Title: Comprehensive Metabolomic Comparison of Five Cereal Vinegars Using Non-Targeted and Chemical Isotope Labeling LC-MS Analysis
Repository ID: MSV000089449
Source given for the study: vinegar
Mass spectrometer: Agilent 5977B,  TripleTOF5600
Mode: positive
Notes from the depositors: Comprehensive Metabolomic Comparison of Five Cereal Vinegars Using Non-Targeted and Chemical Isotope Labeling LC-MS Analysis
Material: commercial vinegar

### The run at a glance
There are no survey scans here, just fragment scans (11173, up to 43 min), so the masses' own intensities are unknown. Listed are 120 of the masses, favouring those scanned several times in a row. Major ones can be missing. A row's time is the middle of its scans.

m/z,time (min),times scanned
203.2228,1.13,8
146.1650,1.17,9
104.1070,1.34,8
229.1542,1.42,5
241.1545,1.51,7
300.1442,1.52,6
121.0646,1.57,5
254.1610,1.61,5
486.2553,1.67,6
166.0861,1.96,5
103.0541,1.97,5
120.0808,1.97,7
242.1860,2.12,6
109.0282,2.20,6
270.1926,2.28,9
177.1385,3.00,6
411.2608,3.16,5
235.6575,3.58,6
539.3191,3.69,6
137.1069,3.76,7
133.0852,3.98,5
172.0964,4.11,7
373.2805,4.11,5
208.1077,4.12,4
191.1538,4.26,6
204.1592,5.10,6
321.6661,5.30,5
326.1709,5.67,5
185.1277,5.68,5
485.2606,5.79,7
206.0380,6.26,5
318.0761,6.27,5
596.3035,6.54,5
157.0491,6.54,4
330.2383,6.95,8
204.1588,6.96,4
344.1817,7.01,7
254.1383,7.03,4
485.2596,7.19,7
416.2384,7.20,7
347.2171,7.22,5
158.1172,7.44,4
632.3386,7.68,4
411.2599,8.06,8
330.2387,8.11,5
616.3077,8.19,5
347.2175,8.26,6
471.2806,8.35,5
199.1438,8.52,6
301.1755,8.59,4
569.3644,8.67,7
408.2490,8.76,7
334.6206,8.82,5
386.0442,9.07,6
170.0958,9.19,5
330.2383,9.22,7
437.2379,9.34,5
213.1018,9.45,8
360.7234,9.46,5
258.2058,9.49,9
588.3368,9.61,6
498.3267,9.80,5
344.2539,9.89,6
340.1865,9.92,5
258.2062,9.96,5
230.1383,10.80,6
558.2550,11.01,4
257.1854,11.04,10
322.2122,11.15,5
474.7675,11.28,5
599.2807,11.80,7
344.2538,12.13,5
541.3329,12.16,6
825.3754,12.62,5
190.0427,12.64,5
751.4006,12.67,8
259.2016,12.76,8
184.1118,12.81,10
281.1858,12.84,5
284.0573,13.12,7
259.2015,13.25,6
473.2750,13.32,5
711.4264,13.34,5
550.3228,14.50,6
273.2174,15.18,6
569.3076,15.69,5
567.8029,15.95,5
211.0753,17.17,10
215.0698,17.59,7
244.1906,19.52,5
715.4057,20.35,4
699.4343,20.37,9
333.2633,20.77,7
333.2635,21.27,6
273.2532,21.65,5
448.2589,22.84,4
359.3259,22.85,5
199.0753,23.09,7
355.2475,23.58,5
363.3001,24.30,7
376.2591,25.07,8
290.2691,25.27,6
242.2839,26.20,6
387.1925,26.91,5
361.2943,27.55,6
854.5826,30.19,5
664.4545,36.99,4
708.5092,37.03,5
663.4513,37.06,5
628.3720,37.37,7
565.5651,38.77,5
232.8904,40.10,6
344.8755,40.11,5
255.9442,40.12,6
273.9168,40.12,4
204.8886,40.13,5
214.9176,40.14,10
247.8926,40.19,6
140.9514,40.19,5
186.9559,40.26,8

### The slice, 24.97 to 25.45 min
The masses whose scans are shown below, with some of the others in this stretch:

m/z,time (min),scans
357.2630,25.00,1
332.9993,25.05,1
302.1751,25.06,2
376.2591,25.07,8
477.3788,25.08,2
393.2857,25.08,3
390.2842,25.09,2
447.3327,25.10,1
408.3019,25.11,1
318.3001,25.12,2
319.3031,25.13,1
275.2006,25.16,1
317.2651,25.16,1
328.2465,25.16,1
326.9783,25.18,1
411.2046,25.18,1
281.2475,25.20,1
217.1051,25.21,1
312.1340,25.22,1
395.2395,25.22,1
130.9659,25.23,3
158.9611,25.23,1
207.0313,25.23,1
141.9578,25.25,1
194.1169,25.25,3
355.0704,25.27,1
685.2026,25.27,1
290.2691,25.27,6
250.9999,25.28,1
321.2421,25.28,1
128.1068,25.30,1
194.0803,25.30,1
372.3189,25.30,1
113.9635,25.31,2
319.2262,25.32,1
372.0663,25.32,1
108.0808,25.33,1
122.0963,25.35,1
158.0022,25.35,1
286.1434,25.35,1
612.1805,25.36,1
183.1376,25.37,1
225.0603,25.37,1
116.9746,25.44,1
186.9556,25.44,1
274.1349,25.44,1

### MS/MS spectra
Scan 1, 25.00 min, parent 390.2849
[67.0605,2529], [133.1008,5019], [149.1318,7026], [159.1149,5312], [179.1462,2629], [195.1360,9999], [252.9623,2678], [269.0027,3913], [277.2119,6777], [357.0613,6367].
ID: Low-mass fragments fit 133.1008 C10H13+.

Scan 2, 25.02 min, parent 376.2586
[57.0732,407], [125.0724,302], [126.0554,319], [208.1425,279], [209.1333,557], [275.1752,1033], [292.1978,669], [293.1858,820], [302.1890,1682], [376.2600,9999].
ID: Composition C21H34N3O3+; not identified further. This ion alone may not settle the call. Estimated probability 0.93.
Peak formulas, by exact mass: 376.2600 = precursor; 302.1890 = C19H26O3+•; 293.1858 = C16H25N2O3+; 275.1752 = C16H23N2O2+; 126.0554 = C6H8NO2+

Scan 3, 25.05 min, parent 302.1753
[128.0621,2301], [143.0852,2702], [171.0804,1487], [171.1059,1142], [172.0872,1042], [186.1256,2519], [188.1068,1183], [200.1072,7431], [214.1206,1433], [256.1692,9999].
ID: Ion C18H24NO3+, likely [M+H]+ of C18H23NO3; structure open. Estimated probability 0.94. Likely class: Carboxylic acids and derivatives.
Peak formulas, by exact mass: 256.1692 = C17H22NO+; 200.1072 = C13H14NO+; 188.1068 = C12H14NO+; 171.0804 = C12H11O+; 143.0852 = C11H11+; 128.0621 = C10H8+•

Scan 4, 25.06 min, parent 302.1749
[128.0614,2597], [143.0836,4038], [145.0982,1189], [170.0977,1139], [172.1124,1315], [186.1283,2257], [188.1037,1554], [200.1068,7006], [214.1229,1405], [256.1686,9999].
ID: Ion C18H24NO3+, likely [M+H]+ of C18H23NO3; structure open. Estimated probability 0.94. Likely class: Carboxylic acids and derivatives.
Peak formulas, by exact mass: 256.1686 = C17H22NO+; 214.1229 = C14H16NO+; 200.1068 = C13H14NO+; 186.1283 = C13H16N+; 172.1124 = C12H14N+; 170.0977 = C12H12N+; 128.0614 = C10H8+•

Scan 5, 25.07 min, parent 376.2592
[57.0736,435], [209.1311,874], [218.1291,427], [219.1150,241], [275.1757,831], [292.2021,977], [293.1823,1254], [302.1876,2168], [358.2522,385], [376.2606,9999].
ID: Composition C21H34N3O3+; not identified further. This ion alone may not settle the call. Estimated probability 0.95.
Peak formulas, by exact mass: 376.2606 = precursor; 302.1876 = C17H24N3O2+; 292.2021 = C16H26N3O2+; 275.1757 = C16H23N2O2+; 218.1291 = C12H16N3O+

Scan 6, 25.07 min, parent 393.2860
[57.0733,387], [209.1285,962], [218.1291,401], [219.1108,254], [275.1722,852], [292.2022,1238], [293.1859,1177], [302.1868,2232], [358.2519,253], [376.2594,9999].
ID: Tentatively CC(C)(C)C(=O)Nc1cc(NC(=O)C(C)(C)C)cc(NC(=O)C(C)(C)C)c1 (C21H33N3O3, [M+NH4]+). Estimated probability 0.65. Likely class: Benzene and substituted derivatives.
Chance of each structure for C21H33N3O3 [M+NH4]+: CC(C)(C)C(=O)Nc1cc(NC(=O)C(C)(C)C)cc(NC(=O)C(C)(C)C)c1 (0.65); N-[3,5-bis(2-methylbutanoylamino)phenyl]-2-methylbutanamide, CCC(C)C(=O)Nc1cc(NC(=O)C(C)CC)cc(NC(=O)C(C)CC)c1 (0.05); something else (0.30)
Peak formulas, by exact mass: 376.2594 = C21H34N3O3+; 302.1868 = C19H26O3+•; 293.1859 = C16H25N2O3+; 292.2022 = C16H26N3O2+; 218.1291 = C12H16N3O+; 209.1285 = C11H17N2O2+

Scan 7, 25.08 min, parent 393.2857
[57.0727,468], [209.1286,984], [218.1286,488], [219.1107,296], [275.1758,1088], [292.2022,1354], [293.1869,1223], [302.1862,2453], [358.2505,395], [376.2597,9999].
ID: Tentatively CC(C)(C)C(=O)Nc1cc(NC(=O)C(C)(C)C)cc(NC(=O)C(C)(C)C)c1 (C21H33N3O3, [M+NH4]+). Estimated probability 0.64. Likely class: Benzene and substituted derivatives.
Chance of each structure for C21H33N3O3 [M+NH4]+: CC(C)(C)C(=O)Nc1cc(NC(=O)C(C)(C)C)cc(NC(=O)C(C)(C)C)c1 (0.64); N-[3,5-bis(2-methylbutanoylamino)phenyl]-2-methylbutanamide, CCC(C)C(=O)Nc1cc(NC(=O)C(C)CC)cc(NC(=O)C(C)CC)c1 (0.05); something else (0.31)
Peak formulas, by exact mass: 376.2597 = C21H34N3O3+; 302.1862 = C19H26O3+•; 293.1869 = C16H25N2O3+; 292.2022 = C16H26N3O2+; 275.1758 = C16H23N2O2+; 218.1286 = C12H16N3O+; 209.1286 = C11H17N2O2+

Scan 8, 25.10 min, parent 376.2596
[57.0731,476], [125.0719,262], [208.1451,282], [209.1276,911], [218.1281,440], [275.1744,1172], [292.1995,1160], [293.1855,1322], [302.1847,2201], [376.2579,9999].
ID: Comes out with scan 6, and the two masses fit one molecule, C21H33N3O3, as [M+NH4]+ there and [M+H]+ here. Tentatively CC(C)(C)C(=O)Nc1cc(NC(=O)C(C)(C)C)cc(NC(=O)C(C)(C)C)c1 (C21H33N3O3, [M+H]+). Estimated probability 0.69. Likely class: Benzene and substituted derivatives.
Chance of each structure for C21H33N3O3 [M+H]+: CC(C)(C)C(=O)Nc1cc(NC(=O)C(C)(C)C)cc(NC(=O)C(C)(C)C)c1 (0.69); something else (0.31)
Peak formulas, by exact mass: 376.2579 = precursor; 302.1847 = C17H24N3O2+; 293.1855 = C16H25N2O3+; 275.1744 = C16H23N2O2+; 218.1281 = C12H16N3O+; 209.1276 = C11H17N2O2+; 208.1451 = C11H18N3O+; 125.0719 = C6H9N2O+

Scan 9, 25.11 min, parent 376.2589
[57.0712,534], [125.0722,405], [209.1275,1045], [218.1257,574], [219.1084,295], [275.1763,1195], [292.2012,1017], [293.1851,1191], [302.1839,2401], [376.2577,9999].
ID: Appears at about the same time as scan 6, and together they fit one molecule, C21H33N3O3, as [M+NH4]+ there and [M+H]+ here. The ion is then C21H34N3O3+.
Peak formulas, by exact mass: 376.2577 = precursor; 293.1851 = C16H25N2O3+; 292.2012 = C16H26N3O2+; 275.1763 = C16H23N2O2+; 209.1275 = C11H17N2O2+; 125.0722 = C6H9N2O+

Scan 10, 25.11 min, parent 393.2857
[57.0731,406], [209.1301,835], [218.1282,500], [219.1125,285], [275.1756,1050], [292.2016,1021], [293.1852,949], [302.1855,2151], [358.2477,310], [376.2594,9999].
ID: Tentatively CC(C)(C)C(=O)Nc1cc(NC(=O)C(C)(C)C)cc(NC(=O)C(C)(C)C)c1 (C21H33N3O3, [M+NH4]+). Estimated probability 0.64. Likely class: Benzene and substituted derivatives.
Chance of each structure for C21H33N3O3 [M+NH4]+: CC(C)(C)C(=O)Nc1cc(NC(=O)C(C)(C)C)cc(NC(=O)C(C)(C)C)c1 (0.64); N-[3,5-bis(2-methylbutanoylamino)phenyl]-2-methylbutanamide, CCC(C)C(=O)Nc1cc(NC(=O)C(C)CC)cc(NC(=O)C(C)CC)c1 (0.05); something else (0.31)
Peak formulas, by exact mass: 376.2594 = C21H34N3O3+; 293.1852 = C16H25N2O3+; 292.2016 = C16H26N3O2+; 275.1756 = C16H23N2O2+; 218.1282 = C12H16N3O+; 209.1301 = C11H17N2O2+

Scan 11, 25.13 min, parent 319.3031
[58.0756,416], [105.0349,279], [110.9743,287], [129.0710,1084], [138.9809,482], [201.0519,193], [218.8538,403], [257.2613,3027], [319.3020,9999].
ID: Composition C18H40NO3+; not identified further. What was isolated is the M+1 isotope of that ion.

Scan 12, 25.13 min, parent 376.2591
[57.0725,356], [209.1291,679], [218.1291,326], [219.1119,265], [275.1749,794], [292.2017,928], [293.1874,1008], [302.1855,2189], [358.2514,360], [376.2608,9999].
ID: Elutes with scan 6, and the two masses fit one molecule, C21H33N3O3, as [M+NH4]+ there and [M+H]+ here. So this ion is probably C21H34N3O3+.
Peak formulas, by exact mass: 376.2608 = precursor; 358.2514 = C21H32N3O2+; 302.1855 = C17H24N3O2+; 293.1874 = C16H25N2O3+; 292.2017 = C16H26N3O2+; 275.1749 = C16H23N2O2+; 219.1119 = C12H15N2O2+; 218.1291 = C12H16N3O+; 209.1291 = C11H17N2O2+

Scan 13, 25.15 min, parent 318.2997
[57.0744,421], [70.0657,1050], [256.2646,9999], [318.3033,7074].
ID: Ion C18H40NO3+, likely [M+H]+ of C18H39NO3; structure open. Estimated probability 0.73. Likely class: Organonitrogen compounds.
Chance of each structure: N,N-bis(3-hydroxypropyl)dodecan-1-amine oxide, CCCCCCCCCCCC[N+]([O-])(CCCO)CCCO as [M+H]+ (0.06); 10(S)-Hydroxyoctadecanoic acid, CCCCCCCCC(O)CCCCCCCCC(=O)O as [M+NH4]+ (0.04); 1-[1-[dodecyl(2-hydroxyethyl)amino]ethoxy]ethanol, CCCCCCCCCCCCN(CCO)C(C)OC(C)O as [M+H]+ (0.04); something else (0.86)
Peak formulas, by exact mass: 318.3033 = precursor; 256.2646 = C16H34NO+; 70.0657 = C4H8N+

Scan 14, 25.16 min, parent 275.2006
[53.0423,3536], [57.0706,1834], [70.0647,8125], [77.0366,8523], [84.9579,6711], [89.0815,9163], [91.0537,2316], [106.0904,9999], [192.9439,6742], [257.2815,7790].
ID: Low-mass fragments fit 70.0647 C4H8N+, 57.0706 C4H9+. Commonly read as 70.0647 (proline immonium), though other structures fit.

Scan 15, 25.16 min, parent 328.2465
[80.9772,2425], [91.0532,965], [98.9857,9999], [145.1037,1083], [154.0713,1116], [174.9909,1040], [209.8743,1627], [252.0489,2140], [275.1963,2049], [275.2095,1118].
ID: No confident match or formula.

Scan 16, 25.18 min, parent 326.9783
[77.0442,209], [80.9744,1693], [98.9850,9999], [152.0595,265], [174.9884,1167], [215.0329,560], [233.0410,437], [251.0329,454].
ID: Reads as inorganic or metal-containing ion. Estimated probability 0.80.

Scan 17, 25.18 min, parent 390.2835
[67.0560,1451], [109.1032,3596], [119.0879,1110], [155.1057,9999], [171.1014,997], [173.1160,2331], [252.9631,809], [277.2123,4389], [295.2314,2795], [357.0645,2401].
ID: Unassigned.

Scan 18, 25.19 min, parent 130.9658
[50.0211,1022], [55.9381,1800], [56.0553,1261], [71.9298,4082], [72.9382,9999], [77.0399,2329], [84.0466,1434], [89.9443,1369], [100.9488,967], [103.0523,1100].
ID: Reads as inorganic or metal-containing ion. Estimated probability 0.80.

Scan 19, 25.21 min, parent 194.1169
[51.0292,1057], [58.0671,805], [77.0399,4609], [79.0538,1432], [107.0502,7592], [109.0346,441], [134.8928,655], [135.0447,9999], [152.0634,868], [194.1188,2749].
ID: Composition C11H16NO2+; not identified further. Estimated probability 1.00.
Peak formulas, by exact mass: 194.1188 = precursor; 135.0447 = C8H7O2+; 107.0502 = C7H7O+; 79.0538 = C6H7+; 77.0399 = C6H5+

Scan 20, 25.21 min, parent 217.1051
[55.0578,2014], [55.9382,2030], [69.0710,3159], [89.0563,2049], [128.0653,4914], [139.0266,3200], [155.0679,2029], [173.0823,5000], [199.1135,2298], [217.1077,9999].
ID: Ion formula probably C10H17O5+. The call may need more than this one scan. Some main peaks are unassigned, so the spectrum may be mixed.

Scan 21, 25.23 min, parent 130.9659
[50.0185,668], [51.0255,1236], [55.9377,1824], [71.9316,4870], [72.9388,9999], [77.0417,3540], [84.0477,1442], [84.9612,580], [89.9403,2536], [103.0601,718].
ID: Reads as inorganic or metal-containing ion. Estimated probability 0.80.

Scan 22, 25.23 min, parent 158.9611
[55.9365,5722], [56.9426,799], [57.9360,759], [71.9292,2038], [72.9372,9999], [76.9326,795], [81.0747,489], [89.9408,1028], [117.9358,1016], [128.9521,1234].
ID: Reads as inorganic or metal-containing ion. Estimated probability 0.80.

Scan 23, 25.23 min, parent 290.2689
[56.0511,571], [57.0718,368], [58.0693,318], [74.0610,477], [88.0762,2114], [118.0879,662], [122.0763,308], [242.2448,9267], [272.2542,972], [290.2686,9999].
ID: Composition C16H36NO3+; not identified further. A better scan would help confirm this.

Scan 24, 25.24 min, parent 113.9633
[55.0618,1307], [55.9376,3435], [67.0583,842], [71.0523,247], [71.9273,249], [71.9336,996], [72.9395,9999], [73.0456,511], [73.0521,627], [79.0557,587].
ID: Reads as inorganic or metal-containing ion. Estimated probability 0.80.

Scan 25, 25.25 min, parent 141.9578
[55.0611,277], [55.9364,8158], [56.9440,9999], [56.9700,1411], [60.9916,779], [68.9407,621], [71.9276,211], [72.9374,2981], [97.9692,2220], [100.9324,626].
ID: Reads as inorganic or metal-containing ion. Estimated probability 0.80.

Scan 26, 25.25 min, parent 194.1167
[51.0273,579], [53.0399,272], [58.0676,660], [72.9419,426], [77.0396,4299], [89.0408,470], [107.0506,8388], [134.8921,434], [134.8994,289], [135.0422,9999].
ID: Ion formula probably C11H16NO2+. The call may need more than this one scan.

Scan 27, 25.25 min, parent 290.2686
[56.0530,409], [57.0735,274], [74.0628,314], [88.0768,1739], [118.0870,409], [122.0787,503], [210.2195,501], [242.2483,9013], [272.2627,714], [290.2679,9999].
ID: Ion formula probably C16H36NO3+. The call may need more than this one scan. Estimated probability 0.68.
Chance of each structure for C16H35NO3 [M+H]+: 2-[decyl-[2-(2-hydroxyethoxy)ethyl]amino]ethanol, CCCCCCCCCCN(CCO)CCOCCO (0.46); something else (0.54)
Peak formulas, by exact mass: 290.2679 = precursor; 242.2483 = C15H32NO+; 118.0870 = C5H12NO2+; 88.0768 = C4H10NO+

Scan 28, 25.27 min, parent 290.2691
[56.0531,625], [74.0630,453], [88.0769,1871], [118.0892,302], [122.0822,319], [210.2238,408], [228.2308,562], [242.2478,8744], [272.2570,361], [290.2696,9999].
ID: Ion C16H36NO3+, likely [M+H]+ of C16H35NO3; structure open. Estimated probability 0.87. Likely class: Organonitrogen compounds.
Chance of each structure for C16H35NO3 [M+H]+: N,N-bis(2-hydroxyethyl)dodecan-1-amine oxide, CCCCCCCCCCCC[N+]([O-])(CCO)CCO (0.49); something else (0.51)
Peak formulas, by exact mass: 290.2696 = precursor; 272.2570 = C16H34NO2+; 242.2478 = C15H32NO+; 88.0769 = C4H10NO+

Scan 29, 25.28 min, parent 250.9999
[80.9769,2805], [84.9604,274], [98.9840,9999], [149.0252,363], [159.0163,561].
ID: Tentatively Bis-(1-chloro-2-propyl) phosphate, CC(CCl)OP(=O)(O)OC(C)CCl (C6H13Cl2O4P, [M+H]+). Estimated probability 0.52. Likely class: Organic phosphoric acids and derivatives.
Chance of each structure for C6H13Cl2O4P [M+H]+: Bis-(1-chloro-2-propyl) phosphate, CC(CCl)OP(=O)(O)OC(C)CCl (0.52); bis(2-chloropropyl) hydrogen phosphate, CC(Cl)COP(=O)(O)OCC(C)Cl (0.05); bis(2-chloropropan-2-yl) hydrogen phosphate, CC(C)(Cl)OP(=O)(O)OC(C)(C)Cl (0.04); 1-chloropropan-2-yl 2-chloropropyl hydrogen phosphate, CC(Cl)COP(=O)(O)OC(C)CCl (0.03); something else (0.36)

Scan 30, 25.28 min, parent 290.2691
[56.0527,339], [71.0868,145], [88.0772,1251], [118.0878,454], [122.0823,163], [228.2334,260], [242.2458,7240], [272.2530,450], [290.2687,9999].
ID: Composition C16H36NO3+; not identified further. A better scan would help confirm this.

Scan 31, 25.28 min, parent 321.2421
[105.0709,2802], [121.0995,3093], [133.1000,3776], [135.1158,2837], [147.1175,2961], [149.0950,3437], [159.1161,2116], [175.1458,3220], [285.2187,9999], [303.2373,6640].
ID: Low-mass fragments fit 147.1175 C11H15+, 105.0709 C8H9+.

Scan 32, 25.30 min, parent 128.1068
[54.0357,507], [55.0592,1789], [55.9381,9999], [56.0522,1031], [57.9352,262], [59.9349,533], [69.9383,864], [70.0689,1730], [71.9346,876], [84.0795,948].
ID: Composition C7H14NO+; not identified further. Some main peaks are unassigned, so the spectrum may be mixed.

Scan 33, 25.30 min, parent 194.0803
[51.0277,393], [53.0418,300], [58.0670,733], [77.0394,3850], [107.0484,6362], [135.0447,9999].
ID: Composition C10H12NO3+; not identified further. Estimated probability 1.00.
Peak formulas, by exact mass: 135.0447 = C8H7O2+; 107.0484 = C7H7O+; 77.0394 = C6H5+

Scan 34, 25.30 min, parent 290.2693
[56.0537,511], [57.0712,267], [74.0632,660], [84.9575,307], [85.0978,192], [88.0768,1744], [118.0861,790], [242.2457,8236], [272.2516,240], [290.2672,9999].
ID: Low-mass fragments fit 118.0861 C5H12NO2+, 88.0768 C4H10NO+.

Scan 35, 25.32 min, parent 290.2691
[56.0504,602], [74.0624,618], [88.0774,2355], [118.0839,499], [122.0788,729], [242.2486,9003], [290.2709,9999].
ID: Ion formula probably C16H36NO3+. The call may need more than this one scan. Estimated probability 0.50.
Chance of each structure for C16H35NO3 [M+H]+: 2-[decyl-[2-(2-hydroxyethoxy)ethyl]amino]ethanol, CCCCCCCCCCN(CCO)CCOCCO (0.33); something else (0.67)
Peak formulas, by exact mass: 290.2709 = precursor; 242.2486 = C15H32NO+; 56.0504 = C3H6N+

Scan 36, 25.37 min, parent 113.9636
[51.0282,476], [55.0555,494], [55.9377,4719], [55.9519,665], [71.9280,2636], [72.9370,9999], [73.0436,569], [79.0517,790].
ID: Reads as inorganic or metal-containing ion. Estimated probability 0.80.

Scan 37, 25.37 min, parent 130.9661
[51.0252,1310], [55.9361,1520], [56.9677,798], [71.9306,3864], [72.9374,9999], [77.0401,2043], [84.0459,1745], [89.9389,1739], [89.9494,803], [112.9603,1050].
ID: Reads as inorganic or metal-containing ion. Estimated probability 0.80.

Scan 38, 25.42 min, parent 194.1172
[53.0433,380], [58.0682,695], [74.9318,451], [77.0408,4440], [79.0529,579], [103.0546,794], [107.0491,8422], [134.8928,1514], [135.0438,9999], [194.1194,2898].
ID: Ion formula probably C11H16NO2+. The call may need more than this one scan. Estimated probability 0.72.
Peak formulas, by exact mass: 194.1194 = precursor; 135.0438 = C8H7O2+; 107.0491 = C7H7O+; 103.0546 = C8H7+

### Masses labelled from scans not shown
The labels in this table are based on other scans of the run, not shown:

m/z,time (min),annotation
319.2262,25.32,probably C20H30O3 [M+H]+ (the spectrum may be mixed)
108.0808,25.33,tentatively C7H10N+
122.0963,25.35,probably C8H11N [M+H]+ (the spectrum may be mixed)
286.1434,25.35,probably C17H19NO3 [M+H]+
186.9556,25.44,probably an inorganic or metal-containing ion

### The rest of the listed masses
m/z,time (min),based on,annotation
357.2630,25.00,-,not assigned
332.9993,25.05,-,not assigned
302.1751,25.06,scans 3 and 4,probably C18H23NO3 [M+H]+
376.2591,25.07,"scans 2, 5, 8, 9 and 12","tentatively CC(C)(C)C(=O)Nc1cc(NC(=O)C(C)(C)C)cc(NC(=O)C(C)(C)C)c1, C21H33N3O3 [M+H]+, usually a lab contaminant"
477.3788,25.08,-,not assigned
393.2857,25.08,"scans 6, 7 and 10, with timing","probably [M+NH4]+ of the molecule that gives 376.2591 (C21H33N3O3), usually a lab contaminant"
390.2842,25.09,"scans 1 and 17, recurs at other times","not assigned (perhaps background, or a peak's tail)"
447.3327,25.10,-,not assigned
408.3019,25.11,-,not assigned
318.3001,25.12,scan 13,probably C18H39NO3 [M+H]+
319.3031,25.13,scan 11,perhaps an isotope peak of C18H40NO3+
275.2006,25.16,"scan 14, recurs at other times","not assigned (perhaps background, or a peak's tail)"
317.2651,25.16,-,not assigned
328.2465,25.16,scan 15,not assigned
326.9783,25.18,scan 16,probably an inorganic or metal-containing ion
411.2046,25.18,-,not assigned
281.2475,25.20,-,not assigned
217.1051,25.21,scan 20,tentatively C10H17O5+ (the spectrum may be mixed)
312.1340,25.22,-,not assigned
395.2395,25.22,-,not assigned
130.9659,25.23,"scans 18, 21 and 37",probably an inorganic or metal-containing ion
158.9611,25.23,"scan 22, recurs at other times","probably an inorganic or metal-containing ion (perhaps background, or a peak's tail)"
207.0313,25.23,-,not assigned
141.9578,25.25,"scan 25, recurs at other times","probably an inorganic or metal-containing ion (perhaps background, or a peak's tail)"
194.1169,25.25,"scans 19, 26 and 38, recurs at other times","C11H16NO2+ (perhaps background, or a peak's tail)"
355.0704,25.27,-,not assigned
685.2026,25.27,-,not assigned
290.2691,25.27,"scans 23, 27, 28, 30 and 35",probably C16H35NO3 [M+H]+
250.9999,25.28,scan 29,"tentatively Bis-(1-chloro-2-propyl) phosphate, C6H13Cl2O4P [M+H]+, usually a lab contaminant"
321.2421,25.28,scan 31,not assigned
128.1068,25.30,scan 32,probably C7H14NO+ (the spectrum may be mixed)
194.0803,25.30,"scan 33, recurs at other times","C10H12NO3+ (perhaps background, or a peak's tail)"
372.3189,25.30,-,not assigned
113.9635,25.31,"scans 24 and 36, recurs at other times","probably an inorganic or metal-containing ion (perhaps background, or a peak's tail)"
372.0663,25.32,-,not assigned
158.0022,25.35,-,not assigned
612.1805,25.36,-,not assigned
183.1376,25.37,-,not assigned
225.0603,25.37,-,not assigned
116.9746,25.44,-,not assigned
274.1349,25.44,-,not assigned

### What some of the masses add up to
- At 25.07 min, 2 masses probably come from one molecule, tentatively CC(C)(C)C(=O)Nc1cc(NC(=O)C(C)(C)C)cc(NC(=O)C(C)(C)C)c1 (C21H33N3O3), usually a lab contaminant: 376.2591 [M+H]+ and 393.2857 [M+NH4]+.